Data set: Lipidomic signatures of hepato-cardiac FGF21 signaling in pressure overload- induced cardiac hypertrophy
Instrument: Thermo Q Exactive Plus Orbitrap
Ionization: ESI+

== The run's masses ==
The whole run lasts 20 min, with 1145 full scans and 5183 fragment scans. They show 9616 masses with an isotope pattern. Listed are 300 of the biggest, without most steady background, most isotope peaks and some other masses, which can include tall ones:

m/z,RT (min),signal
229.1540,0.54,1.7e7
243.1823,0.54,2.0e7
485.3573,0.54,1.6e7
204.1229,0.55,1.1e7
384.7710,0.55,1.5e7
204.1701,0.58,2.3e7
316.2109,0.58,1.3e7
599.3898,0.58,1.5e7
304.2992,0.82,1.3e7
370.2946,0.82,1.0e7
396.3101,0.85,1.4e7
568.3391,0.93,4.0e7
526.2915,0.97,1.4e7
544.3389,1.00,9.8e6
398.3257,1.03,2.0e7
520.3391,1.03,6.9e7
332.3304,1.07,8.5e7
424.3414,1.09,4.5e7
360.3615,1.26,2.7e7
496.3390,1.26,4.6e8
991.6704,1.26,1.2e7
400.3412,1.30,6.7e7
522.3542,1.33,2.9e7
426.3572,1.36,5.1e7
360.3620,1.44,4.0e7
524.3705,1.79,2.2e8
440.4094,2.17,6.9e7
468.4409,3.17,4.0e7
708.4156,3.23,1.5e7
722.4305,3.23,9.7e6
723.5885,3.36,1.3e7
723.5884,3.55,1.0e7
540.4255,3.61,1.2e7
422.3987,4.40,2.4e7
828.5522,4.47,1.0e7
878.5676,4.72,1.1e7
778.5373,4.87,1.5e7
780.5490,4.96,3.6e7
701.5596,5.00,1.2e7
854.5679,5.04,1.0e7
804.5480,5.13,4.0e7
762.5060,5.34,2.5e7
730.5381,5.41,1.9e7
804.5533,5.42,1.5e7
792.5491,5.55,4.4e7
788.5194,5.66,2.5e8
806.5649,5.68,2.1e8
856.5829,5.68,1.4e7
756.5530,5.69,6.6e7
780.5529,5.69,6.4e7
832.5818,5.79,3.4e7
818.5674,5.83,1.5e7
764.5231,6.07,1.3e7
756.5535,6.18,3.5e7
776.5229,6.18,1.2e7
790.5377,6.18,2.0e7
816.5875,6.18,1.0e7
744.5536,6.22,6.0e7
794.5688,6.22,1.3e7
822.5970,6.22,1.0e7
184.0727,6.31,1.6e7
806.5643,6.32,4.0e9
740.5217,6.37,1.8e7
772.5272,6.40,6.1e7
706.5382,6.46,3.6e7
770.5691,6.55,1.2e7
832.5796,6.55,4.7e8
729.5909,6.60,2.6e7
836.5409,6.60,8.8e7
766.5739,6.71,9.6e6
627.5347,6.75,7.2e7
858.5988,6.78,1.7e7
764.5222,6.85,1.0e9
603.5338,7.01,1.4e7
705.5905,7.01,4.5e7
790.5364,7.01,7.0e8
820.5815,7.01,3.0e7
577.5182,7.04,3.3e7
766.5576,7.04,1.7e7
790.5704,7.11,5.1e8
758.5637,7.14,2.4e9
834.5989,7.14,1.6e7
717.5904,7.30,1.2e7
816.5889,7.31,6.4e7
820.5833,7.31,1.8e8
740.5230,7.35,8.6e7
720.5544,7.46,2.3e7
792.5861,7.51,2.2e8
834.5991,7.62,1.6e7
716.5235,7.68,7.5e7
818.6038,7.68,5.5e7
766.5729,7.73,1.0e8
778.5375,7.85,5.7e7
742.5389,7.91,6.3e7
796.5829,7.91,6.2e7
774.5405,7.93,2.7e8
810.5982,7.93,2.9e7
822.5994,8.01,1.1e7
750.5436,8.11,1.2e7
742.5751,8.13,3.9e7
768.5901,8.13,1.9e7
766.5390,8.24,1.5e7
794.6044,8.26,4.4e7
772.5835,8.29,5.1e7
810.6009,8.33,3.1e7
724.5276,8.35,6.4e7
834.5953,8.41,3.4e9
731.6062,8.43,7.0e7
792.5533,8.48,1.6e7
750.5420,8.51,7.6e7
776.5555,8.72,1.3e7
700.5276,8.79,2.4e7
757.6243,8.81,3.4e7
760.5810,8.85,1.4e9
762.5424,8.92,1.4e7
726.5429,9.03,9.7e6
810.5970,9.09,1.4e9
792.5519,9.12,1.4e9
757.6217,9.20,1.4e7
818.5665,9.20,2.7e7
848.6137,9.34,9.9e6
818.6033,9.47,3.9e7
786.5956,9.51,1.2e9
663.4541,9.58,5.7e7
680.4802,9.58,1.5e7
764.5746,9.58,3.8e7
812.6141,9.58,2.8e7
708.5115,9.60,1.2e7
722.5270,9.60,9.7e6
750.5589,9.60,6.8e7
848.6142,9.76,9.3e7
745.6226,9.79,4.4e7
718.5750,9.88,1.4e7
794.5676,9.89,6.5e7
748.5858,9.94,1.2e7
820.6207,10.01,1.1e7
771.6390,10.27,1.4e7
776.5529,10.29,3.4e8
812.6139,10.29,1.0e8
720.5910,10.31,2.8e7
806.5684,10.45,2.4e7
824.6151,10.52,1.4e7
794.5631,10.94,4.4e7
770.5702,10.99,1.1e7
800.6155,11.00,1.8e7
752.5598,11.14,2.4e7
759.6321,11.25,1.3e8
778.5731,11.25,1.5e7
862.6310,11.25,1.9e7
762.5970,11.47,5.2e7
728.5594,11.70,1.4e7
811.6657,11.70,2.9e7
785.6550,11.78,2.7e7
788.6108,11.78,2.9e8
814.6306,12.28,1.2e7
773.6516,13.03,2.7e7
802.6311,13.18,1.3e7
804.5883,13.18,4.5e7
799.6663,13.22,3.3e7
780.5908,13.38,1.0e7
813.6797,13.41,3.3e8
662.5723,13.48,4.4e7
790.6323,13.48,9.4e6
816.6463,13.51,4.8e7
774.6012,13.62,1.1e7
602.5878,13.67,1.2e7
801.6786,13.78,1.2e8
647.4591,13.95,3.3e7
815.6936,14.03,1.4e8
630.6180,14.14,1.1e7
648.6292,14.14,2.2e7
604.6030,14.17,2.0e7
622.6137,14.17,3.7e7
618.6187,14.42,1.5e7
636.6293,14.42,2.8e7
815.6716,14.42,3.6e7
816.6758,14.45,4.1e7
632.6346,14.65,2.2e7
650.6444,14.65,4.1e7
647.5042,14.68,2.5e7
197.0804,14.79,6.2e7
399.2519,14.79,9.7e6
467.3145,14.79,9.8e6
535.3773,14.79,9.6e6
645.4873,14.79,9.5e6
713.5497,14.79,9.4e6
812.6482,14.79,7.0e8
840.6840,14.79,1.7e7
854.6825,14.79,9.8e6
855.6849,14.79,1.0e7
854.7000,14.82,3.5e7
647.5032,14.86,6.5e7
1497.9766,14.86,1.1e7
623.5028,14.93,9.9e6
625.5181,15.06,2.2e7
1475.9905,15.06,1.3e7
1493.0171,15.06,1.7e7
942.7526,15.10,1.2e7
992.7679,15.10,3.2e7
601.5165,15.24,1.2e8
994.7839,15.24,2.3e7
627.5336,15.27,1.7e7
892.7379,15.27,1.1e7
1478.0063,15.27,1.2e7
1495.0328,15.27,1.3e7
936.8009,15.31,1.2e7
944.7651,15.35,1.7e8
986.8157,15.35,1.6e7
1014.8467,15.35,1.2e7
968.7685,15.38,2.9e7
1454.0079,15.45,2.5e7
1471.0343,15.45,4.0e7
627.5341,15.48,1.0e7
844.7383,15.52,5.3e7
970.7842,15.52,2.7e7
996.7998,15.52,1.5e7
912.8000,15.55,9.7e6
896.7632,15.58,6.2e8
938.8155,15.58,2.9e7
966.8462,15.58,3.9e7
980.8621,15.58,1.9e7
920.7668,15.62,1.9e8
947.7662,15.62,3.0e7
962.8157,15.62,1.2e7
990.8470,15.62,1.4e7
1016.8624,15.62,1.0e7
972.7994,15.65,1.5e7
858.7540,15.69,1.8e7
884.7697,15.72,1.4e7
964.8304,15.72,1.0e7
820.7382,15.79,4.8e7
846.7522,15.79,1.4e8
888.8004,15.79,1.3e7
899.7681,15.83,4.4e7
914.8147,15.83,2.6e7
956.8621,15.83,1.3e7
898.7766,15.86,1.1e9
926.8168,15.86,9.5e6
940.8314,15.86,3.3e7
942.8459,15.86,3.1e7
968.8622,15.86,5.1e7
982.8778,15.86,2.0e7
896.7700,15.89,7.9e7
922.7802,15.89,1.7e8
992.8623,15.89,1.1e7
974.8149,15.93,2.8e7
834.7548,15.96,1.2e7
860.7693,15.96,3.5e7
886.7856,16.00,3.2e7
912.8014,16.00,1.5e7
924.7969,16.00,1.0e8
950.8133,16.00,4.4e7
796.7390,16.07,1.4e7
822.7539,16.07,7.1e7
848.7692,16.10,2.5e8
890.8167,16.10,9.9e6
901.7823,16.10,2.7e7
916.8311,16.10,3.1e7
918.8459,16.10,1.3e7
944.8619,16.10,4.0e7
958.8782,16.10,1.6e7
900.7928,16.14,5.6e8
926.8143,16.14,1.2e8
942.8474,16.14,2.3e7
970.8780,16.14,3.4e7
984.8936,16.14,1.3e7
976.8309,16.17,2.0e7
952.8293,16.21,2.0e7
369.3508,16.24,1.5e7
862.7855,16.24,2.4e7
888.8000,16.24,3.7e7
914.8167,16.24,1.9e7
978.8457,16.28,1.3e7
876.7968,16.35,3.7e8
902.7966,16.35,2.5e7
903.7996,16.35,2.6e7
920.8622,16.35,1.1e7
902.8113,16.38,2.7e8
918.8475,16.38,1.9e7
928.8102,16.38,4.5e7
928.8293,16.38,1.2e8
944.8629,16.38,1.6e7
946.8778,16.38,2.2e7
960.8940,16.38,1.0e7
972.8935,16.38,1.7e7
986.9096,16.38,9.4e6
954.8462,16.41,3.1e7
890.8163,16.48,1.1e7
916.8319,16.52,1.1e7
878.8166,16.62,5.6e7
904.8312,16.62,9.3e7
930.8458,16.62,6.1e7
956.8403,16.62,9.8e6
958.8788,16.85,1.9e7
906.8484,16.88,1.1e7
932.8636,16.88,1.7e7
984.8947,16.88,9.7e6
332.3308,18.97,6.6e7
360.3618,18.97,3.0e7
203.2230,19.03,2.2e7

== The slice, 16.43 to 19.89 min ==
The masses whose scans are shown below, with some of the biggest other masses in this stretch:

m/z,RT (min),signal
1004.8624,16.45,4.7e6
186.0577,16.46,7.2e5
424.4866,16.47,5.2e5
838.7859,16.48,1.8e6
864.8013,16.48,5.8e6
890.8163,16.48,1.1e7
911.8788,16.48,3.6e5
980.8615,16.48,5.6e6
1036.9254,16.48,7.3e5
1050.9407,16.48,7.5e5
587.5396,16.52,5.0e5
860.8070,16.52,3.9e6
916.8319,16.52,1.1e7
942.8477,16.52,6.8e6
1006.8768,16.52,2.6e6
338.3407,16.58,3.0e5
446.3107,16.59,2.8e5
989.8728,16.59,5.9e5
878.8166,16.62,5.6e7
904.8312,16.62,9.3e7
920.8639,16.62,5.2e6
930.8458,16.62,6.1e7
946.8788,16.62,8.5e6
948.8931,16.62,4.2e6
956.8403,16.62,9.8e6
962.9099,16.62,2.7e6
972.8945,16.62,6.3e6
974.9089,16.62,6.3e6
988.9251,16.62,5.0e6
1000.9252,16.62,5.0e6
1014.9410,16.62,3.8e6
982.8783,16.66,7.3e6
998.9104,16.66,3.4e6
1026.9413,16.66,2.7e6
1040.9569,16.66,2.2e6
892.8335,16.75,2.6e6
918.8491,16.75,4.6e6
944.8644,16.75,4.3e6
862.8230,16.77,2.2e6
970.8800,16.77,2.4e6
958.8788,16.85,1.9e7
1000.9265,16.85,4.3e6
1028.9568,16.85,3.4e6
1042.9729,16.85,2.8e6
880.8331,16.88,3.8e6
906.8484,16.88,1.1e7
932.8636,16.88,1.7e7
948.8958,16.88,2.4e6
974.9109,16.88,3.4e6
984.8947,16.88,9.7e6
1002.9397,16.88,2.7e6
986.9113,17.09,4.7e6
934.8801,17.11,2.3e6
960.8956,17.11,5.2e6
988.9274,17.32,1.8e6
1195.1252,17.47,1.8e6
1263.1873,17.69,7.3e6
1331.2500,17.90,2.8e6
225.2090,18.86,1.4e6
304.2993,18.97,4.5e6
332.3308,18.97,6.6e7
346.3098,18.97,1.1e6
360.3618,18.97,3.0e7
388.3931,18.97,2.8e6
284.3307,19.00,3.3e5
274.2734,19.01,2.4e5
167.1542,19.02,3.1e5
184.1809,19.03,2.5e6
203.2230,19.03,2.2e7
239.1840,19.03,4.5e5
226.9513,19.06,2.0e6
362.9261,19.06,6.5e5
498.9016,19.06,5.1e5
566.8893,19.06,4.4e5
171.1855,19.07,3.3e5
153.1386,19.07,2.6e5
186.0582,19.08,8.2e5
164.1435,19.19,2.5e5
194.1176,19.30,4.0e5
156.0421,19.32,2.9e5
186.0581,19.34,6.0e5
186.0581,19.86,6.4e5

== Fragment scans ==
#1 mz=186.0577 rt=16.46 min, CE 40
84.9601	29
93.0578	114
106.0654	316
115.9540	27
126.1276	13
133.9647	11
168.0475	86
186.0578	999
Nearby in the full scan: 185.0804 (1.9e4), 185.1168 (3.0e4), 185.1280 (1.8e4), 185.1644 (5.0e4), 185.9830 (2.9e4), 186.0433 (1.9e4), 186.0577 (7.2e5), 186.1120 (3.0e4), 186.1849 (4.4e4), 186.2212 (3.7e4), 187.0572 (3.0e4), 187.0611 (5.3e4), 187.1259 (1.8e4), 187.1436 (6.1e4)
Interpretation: C8H12NO2S+; most likely C8H11NO2S as [M+H]+. No structure assigned. A better scan would help confirm this. Confidence 0.75.
Peak assignments: 93.0578: C6H7N+•; 106.0654: C7H8N+ loss of CH4O2S; 168.0475: C8H10NOS+ loss of H2O; 186.0578: C8H12NO2S+ (precursor)

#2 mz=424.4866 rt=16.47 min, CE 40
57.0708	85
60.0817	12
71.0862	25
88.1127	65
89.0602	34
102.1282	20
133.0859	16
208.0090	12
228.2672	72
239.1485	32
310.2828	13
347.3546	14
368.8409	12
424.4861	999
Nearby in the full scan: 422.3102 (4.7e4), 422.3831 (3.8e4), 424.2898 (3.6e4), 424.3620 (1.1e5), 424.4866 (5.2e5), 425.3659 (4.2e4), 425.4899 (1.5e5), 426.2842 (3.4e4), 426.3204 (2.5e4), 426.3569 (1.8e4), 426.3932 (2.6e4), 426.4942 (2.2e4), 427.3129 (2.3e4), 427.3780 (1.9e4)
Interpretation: Best ion formula, uncertain: C29H62N+. A better scan would help confirm this.

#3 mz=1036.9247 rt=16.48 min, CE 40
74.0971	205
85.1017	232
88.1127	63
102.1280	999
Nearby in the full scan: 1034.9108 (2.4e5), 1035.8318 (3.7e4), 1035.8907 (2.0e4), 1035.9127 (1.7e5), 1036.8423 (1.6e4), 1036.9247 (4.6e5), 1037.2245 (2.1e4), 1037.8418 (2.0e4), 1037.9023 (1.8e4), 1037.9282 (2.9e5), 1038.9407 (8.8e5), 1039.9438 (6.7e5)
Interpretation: Best ion formula, uncertain: C65H123NNaO6+. This ion alone may not settle the call. Confidence 0.56.
Peak assignments: 74.0971: C4H12N+; 85.1017: C6H13+; 88.1127: C5H14N+; 102.1280: C6H16N+

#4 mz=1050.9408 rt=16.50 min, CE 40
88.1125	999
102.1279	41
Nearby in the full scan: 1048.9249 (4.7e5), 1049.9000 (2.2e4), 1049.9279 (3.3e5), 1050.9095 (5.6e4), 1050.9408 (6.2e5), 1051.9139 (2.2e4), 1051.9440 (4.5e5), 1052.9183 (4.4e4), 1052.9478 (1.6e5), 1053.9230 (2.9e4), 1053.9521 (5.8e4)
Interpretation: Best ion formula, uncertain: C68H124NO6+. Confidence 0.55.

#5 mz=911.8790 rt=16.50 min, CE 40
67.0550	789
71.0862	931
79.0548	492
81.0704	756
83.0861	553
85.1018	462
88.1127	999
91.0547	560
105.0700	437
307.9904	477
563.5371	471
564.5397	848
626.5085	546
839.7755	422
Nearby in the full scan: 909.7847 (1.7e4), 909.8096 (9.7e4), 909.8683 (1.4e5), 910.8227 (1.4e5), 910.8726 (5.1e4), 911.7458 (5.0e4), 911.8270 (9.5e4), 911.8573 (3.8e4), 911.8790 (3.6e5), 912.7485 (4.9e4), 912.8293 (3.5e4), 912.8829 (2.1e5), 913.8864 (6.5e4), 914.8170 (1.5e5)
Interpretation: Best ion formula, uncertain: C56H115N2O6+. This ion alone may not settle the call. Confidence 0.59.
Peak assignments: 67.0550: C5H7+; 71.0862: C5H11+; 79.0548: C6H7+; 81.0704: C6H9+; 83.0861: C6H11+; 85.1018: C6H13+; 88.1127: C5H14N+; 91.0547: C7H7+; 105.0700: C8H9+

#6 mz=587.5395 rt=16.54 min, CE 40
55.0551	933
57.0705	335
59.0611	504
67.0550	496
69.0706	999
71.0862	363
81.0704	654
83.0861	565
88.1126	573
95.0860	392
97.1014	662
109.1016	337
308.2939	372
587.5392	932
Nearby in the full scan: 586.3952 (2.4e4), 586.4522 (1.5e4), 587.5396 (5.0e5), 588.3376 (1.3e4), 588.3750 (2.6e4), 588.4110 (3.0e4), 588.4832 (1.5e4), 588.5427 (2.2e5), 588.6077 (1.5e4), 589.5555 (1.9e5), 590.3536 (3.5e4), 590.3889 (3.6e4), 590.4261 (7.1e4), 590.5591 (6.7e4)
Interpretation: Best ion formula, uncertain: C39H71O3+. This ion alone may not settle the call. Confidence 0.69.
Peak assignments: 55.0551: C4H7+; 57.0705: C4H9+; 67.0550: C5H7+; 69.0706: C5H9+; 71.0862: C5H11+; 81.0704: C6H9+; 83.0861: C6H11+; 95.0860: C7H11+; 97.1014: C7H13+; 109.1016: C8H13+; 587.5392: C39H71O3+ (precursor)

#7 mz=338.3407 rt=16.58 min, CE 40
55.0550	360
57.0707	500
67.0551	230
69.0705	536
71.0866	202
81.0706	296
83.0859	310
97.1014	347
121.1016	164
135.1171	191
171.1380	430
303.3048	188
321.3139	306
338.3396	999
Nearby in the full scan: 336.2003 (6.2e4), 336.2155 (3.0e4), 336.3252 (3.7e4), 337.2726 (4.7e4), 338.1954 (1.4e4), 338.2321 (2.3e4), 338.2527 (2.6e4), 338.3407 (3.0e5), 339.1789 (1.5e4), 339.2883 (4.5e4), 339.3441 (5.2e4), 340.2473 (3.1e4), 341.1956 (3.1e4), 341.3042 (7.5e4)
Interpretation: Neutral losses: H2O + NH3 to 303.3048. Fragments with one fitting formula: 135.1171 C10H15+, 121.1016 C9H13+, 97.1014 C7H13+, 83.0859 C6H11+, 81.0706 C6H9+, 71.0866 C5H11+, 69.0705 C5H9+, 67.0551 C5H7+, 57.0707 C4H9+, 55.0550 C4H7+.

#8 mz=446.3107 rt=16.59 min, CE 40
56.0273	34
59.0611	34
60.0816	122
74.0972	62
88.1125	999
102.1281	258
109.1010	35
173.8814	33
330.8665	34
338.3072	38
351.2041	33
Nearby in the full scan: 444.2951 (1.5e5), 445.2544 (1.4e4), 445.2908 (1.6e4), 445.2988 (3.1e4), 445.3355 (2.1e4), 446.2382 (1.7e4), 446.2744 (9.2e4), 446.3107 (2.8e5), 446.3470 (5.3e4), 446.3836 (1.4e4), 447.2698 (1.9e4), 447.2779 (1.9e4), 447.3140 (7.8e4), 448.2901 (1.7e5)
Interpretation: Ranked ion formulas (unconfirmed): C23H44NO7+, score 0.71. If C23H44NO7+: fragment formulas: 102.1281 C6H16N+, 88.1125 C5H14N+, 74.0972 C4H12N+, 60.0816 C3H10N+.

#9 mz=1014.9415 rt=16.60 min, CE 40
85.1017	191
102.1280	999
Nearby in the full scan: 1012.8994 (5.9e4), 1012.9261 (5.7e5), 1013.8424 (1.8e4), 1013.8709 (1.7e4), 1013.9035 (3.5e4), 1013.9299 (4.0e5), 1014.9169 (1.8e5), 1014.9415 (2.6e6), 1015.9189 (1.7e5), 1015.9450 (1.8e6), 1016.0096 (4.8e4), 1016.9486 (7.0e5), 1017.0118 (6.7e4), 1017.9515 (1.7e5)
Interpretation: Best ion formula, uncertain: C65H124NO6+. Confidence 0.85. Likely class: Glycerolipids.
Peak assignments: 85.1017: C6H13+

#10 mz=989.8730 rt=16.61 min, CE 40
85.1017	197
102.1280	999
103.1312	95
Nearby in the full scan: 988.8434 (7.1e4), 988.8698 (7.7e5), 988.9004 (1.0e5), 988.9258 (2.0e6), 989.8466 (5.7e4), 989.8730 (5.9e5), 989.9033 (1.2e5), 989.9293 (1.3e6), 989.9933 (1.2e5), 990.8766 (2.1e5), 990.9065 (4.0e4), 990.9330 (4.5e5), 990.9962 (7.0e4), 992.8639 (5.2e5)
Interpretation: Best ion formula, uncertain: C65H114NO5+. What was isolated is the M+1 isotope of that ion. Confidence 0.79. The spectrum may be mixed.

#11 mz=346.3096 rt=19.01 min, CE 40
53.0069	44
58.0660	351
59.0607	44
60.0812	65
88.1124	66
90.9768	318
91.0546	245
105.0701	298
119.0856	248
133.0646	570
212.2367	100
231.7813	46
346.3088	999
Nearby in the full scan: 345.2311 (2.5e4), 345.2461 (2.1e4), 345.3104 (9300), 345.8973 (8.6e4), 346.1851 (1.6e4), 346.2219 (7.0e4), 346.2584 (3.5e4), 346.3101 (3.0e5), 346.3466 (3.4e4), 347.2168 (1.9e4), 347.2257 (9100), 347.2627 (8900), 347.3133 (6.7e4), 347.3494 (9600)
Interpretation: Fragments with one fitting formula: 119.0856 C9H11+, 105.0701 C8H9+, 91.0546 C7H7+, 88.1124 C5H14N+, 60.0812 C3H10N+, 59.0607 C2H7N2+, 58.0660 C3H8N+.

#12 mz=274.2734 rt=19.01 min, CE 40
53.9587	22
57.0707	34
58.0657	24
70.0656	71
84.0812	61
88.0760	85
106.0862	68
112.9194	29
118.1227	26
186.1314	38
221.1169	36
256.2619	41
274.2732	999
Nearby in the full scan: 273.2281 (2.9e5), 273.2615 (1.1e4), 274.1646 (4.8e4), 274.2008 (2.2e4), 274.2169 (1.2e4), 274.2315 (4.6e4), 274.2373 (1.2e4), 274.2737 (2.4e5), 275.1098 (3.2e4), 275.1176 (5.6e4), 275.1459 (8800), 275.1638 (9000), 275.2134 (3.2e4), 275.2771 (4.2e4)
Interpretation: C16H36NO2+; most likely C16H35NO2 as [M+H]+. No structure assigned. Confidence 0.85.
Chance of each structure: 33% Lauryldiethanolamine, CCCCCCCCCCCCN(CCO)CCO as [M+H]+; 11% Palmitic acid, CCCCCCCCCCCCCCCC(=O)O as [M+NH4]+; 56% other
Peak assignments: 57.0707: C4H9+; 58.0657: C3H8N+; 70.0656: C4H8N+; 84.0812: C5H10N+; 88.0760: C4H10NO+; 106.0862: C4H12NO2+; 118.1227: C6H16NO+; 274.2732: C16H36NO2+ (precursor)

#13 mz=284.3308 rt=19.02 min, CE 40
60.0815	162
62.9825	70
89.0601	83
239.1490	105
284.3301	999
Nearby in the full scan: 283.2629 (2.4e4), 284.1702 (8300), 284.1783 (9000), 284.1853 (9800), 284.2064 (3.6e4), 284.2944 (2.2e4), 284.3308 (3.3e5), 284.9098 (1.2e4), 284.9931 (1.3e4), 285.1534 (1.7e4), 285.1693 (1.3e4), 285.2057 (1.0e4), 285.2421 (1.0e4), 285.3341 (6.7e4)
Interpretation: The ion is C19H42N+.

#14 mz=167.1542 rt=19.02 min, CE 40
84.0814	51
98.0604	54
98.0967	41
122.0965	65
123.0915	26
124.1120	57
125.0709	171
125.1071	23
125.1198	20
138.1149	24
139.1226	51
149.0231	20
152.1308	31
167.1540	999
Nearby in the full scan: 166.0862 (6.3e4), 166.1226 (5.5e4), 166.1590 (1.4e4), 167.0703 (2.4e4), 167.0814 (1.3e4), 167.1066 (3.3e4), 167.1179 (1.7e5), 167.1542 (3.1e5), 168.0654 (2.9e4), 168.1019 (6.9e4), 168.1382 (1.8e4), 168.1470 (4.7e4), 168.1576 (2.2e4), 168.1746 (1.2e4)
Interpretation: The ion is C10H19N2+. A better scan would help confirm this. Confidence 0.97.
Peak assignments: 84.0814: C5H10N+ loss of C5H9N; 98.0967: C6H12N+ loss of C4H7N; 122.0965: C8H12N+ loss of C2H7N; 123.0915: C7H11N2+ loss of C3H8; 124.1120: C8H14N+ loss of C2H5N; 125.1071: C7H13N2+ loss of C3H6; 139.1226: C8H15N2+ loss of C2H4; 167.1540: C10H19N2+ (precursor)

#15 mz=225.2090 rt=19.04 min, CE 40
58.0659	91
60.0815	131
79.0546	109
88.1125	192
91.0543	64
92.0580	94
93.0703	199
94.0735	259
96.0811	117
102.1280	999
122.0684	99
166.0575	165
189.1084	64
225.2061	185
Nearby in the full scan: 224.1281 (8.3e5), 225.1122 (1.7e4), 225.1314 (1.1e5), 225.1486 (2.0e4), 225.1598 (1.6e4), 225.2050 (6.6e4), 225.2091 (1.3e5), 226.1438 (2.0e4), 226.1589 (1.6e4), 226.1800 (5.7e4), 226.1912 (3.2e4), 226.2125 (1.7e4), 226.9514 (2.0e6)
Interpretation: Fragments with one fitting formula: 102.1280 C6H16N+, 96.0811 C6H10N+, 88.1125 C5H14N+, 60.0815 C3H10N+, 58.0659 C3H8N+. The spectrum may be mixed.

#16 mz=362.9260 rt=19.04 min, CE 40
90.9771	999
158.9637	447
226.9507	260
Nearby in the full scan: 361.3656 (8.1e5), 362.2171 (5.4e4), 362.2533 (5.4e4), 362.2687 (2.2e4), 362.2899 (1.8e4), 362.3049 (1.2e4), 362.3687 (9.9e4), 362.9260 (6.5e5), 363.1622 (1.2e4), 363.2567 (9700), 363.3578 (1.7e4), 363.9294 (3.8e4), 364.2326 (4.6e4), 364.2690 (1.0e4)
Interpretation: Likely salt cluster ion. Confidence 0.80.

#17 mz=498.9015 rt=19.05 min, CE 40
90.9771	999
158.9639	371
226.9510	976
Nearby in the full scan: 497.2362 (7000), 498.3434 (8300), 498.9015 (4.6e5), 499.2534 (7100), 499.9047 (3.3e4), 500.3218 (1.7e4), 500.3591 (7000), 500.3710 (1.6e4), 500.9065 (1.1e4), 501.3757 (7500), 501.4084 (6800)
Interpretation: Likely salt cluster ion. Confidence 0.96.

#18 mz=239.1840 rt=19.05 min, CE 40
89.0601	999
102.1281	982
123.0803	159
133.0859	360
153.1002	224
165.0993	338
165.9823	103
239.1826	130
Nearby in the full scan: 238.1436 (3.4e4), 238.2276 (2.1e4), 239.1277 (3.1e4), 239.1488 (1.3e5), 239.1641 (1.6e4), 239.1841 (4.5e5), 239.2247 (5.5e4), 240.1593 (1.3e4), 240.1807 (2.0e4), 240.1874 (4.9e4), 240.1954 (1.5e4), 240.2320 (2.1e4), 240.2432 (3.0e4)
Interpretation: Fragments with one fitting formula: 102.1281 C6H16N+.

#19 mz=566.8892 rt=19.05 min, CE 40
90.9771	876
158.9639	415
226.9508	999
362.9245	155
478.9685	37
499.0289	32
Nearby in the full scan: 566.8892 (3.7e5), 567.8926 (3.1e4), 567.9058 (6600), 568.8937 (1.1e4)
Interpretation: Likely salt cluster ion. Confidence 0.80.

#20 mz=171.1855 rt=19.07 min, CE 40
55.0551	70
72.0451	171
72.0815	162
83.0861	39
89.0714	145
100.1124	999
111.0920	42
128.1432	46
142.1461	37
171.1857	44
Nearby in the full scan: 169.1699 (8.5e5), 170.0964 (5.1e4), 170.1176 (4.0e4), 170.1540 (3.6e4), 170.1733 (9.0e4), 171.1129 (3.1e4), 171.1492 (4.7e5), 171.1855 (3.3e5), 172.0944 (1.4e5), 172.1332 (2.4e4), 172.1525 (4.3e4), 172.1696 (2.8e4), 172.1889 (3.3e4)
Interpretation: C10H23N2+; most likely C10H22N2 as [M+H]+. No structure assigned. Confidence 0.89. The spectrum may be mixed.
Peak assignments: 55.0551: C4H7+; 72.0815: C4H10N+ loss of C6H13N; 100.1124: C6H14N+ loss of C4H9N; 128.1432: C8H18N+ loss of C2H5N; 171.1857: C10H23N2+ (precursor)

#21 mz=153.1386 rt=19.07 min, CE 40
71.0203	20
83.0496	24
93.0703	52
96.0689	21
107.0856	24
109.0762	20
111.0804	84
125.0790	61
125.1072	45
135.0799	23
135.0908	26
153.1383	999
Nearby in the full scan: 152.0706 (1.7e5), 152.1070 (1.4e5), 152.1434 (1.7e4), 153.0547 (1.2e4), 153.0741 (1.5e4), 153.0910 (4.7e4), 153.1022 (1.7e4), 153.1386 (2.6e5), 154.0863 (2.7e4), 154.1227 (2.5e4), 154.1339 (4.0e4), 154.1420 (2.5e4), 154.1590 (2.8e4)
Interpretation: Best ion formula, uncertain: C9H17N2+.

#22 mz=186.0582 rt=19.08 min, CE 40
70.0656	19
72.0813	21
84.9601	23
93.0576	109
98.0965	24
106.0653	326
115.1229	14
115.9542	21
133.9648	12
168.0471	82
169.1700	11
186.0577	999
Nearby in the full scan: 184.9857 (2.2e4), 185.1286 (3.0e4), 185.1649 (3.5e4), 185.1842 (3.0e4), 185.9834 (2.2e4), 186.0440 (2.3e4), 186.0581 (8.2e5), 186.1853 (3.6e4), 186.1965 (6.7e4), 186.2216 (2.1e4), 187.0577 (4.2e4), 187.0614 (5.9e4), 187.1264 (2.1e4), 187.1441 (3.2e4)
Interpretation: Best ion formula, uncertain: C8H12NO2S+. This spectrum alone may not be enough to confirm it. Confidence 0.61.
Peak assignments: 70.0656: C4H8N+; 72.0813: C4H10N+; 93.0576: C6H7N+•; 98.0965: C6H12N+ loss of C2O2S; 106.0653: C7H8N+ loss of CH4O2S; 186.0577: C8H12NO2S+ (precursor)

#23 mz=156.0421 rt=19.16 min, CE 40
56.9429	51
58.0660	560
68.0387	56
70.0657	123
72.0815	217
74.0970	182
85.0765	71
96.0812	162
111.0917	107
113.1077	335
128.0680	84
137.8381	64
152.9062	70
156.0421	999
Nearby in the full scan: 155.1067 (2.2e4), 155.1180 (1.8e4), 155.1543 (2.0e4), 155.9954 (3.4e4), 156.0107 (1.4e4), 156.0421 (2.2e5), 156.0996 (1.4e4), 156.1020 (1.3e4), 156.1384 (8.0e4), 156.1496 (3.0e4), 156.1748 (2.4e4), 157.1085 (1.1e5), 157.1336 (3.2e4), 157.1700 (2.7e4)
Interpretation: Neutral losses: H3PO4 to 58.0660. Fragments with one fitting formula: 72.0815 C4H10N+, 58.0660 C3H8N+. The spectrum may be mixed.

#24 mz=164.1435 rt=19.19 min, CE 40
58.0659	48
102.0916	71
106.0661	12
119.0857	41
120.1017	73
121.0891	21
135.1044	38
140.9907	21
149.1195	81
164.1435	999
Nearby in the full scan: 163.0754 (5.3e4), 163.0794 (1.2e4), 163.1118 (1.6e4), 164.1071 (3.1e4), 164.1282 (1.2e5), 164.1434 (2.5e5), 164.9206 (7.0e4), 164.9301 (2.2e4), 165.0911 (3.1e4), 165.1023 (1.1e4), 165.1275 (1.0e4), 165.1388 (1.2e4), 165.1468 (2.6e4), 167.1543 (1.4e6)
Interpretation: Best ion formula, uncertain: C11H18N+. Confidence 0.51.
Peak assignments: 58.0659: C3H8N+; 106.0661: C7H8N+ loss of C4H10; 119.0857: C9H11+ loss of C2H7N; 121.0891: C8H11N+•; 135.1044: C9H13N+•; 149.1195: C10H15N+•; 164.1435: C11H18N+ (precursor)

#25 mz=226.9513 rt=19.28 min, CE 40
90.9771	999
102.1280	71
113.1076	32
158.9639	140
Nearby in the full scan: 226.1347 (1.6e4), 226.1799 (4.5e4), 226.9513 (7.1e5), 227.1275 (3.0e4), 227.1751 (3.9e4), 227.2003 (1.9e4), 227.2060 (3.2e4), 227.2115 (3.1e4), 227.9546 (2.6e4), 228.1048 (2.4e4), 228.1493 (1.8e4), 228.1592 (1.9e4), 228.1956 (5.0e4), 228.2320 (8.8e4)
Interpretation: Likely salt cluster ion. Confidence 0.97.

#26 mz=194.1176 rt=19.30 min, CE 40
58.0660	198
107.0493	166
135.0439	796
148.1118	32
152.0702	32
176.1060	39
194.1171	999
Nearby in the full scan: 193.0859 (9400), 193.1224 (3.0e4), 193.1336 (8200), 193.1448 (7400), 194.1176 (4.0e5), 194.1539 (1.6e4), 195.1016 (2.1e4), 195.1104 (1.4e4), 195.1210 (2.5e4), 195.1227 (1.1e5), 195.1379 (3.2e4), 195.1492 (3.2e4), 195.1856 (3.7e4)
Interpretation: [M]+ of C11H16NO2; best candidate, uncertain: (4-carboxyphenyl)methyl-trimethylazanium, C[N+](C)(C)Cc1ccc(C(=O)O)cc1. Confidence 0.56.
Chance of each structure for C11H16NO2 [M]+: 56% (4-carboxyphenyl)methyl-trimethylazanium, C[N+](C)(C)Cc1ccc(C(=O)O)cc1; 6% (3-carboxyphenyl)methyl-trimethylazanium, C[N+](C)(C)Cc1cccc(C(=O)O)c1; 38% other
Peak assignments: 58.0660: C3H8N+; 107.0493: C7H7O+ loss of C4H9NO; 135.0439: C8H7O2+ loss of C3H9N; 194.1171: C11H16NO2+ (precursor)

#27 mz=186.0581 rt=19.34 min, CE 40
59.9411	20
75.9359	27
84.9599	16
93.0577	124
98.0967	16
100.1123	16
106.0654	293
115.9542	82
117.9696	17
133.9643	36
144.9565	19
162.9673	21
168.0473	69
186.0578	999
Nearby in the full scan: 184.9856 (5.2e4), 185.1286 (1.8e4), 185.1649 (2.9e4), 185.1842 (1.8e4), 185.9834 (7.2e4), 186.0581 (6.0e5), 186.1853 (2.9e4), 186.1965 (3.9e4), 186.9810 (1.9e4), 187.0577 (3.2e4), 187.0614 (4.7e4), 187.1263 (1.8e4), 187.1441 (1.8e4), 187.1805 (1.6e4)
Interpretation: Best ion formula, uncertain: C8H12NO2S+. This spectrum alone may not be enough to confirm it. Confidence 0.59.
Peak assignments: 93.0577: C6H7N+•; 98.0967: C6H12N+ loss of C2O2S; 106.0654: C7H8N+ loss of CH4O2S; 168.0473: C8H10NOS+ loss of H2O; 186.0578: C8H12NO2S+ (precursor)

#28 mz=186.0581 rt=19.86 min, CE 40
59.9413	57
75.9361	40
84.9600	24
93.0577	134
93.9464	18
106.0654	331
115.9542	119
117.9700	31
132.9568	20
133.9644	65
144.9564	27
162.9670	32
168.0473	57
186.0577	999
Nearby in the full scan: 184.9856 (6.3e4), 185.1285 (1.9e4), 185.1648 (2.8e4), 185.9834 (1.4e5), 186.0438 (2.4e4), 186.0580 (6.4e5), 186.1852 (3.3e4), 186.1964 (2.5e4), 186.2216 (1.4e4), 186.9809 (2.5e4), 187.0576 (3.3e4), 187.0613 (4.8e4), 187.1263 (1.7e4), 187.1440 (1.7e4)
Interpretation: Best ion formula, uncertain: C8H12NO2S+. This spectrum alone may not be enough to confirm it. Confidence 0.57.
Peak assignments: 93.0577: C6H7N+•; 106.0654: C7H8N+ loss of CH4O2S; 168.0473: C8H10NOS+ loss of H2O; 186.0577: C8H12NO2S+ (precursor)

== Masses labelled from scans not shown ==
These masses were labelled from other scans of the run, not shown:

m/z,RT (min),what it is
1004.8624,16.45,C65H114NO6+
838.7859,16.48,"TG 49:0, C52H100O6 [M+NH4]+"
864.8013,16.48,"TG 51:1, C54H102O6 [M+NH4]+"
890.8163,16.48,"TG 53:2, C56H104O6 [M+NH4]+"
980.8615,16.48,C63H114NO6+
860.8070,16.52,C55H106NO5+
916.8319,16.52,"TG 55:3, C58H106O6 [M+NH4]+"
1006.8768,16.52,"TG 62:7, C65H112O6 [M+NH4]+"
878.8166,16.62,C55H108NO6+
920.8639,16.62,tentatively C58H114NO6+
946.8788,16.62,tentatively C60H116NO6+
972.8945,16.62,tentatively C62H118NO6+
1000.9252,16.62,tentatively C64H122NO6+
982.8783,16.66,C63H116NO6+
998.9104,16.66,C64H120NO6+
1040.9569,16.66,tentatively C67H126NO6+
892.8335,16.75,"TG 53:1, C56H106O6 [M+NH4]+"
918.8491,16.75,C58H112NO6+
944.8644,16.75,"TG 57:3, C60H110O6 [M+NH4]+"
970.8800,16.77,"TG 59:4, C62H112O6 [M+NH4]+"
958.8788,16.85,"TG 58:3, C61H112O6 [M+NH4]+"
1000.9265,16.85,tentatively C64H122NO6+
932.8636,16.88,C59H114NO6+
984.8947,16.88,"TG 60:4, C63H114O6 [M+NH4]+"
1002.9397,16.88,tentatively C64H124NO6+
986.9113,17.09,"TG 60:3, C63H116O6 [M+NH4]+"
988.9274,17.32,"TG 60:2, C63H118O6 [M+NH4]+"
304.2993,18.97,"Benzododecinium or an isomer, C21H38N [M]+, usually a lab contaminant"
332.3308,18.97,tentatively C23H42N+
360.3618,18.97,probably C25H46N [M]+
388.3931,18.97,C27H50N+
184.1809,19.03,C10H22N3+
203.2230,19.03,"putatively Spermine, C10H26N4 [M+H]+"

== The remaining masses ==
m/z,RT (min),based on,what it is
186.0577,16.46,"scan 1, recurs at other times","probably C8H11NO2S [M+H]+ (perhaps background, or a peak's tail)"
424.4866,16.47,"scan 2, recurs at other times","tentatively C29H62N+ (perhaps background, or a peak's tail)"
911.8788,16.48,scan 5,tentatively C56H115N2O6+
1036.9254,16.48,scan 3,tentatively C65H123NNaO6+
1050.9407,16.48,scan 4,tentatively C68H124NO6+
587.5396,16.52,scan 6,tentatively C39H71O3+
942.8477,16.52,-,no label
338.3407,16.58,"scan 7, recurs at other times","no label (perhaps background, or a peak's tail)"
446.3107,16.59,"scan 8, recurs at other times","no label (perhaps background, or a peak's tail)"
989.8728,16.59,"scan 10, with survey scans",probably an isotope peak of 988.8698
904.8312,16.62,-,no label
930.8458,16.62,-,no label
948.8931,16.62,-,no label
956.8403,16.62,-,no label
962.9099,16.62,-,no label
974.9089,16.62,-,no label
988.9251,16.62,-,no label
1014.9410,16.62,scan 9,tentatively C65H124NO6+
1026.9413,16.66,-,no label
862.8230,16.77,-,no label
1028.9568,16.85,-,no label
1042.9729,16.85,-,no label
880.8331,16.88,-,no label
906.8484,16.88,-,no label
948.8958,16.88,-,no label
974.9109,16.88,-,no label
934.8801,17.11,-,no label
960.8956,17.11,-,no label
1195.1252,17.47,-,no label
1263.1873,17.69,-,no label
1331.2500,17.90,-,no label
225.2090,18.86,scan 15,no label
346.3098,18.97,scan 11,no label
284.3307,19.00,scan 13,probably C19H42N+
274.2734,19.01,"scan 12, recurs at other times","probably C16H35NO2 [M+H]+ (perhaps background, or a peak's tail)"
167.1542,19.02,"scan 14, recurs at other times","probably C10H19N2+ (perhaps background, or a peak's tail)"
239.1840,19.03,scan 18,no label
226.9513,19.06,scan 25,probably a salt cluster ion
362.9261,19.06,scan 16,probably a salt cluster ion
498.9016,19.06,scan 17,probably a salt cluster ion
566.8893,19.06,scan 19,probably a salt cluster ion
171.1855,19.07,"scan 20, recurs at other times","probably C10H22N2 [M+H]+ (the spectrum may be mixed) (perhaps background, or a peak's tail)"
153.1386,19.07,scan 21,tentatively C9H17N2+
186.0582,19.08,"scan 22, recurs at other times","tentatively C8H12NO2S+ (perhaps background, or a peak's tail)"
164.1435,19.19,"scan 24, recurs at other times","tentatively C11H18N+ (perhaps background, or a peak's tail)"
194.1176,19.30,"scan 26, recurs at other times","tentatively (4-carboxyphenyl)methyl-trimethylazanium, C11H16NO2 [M]+, usually a lab contaminant (perhaps background, or a peak's tail)"
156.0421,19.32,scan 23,no label
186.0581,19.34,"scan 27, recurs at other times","tentatively C8H12NO2S+ (perhaps background, or a peak's tail)"
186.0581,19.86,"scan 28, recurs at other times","tentatively C8H12NO2S+ (perhaps background, or a peak's tail)"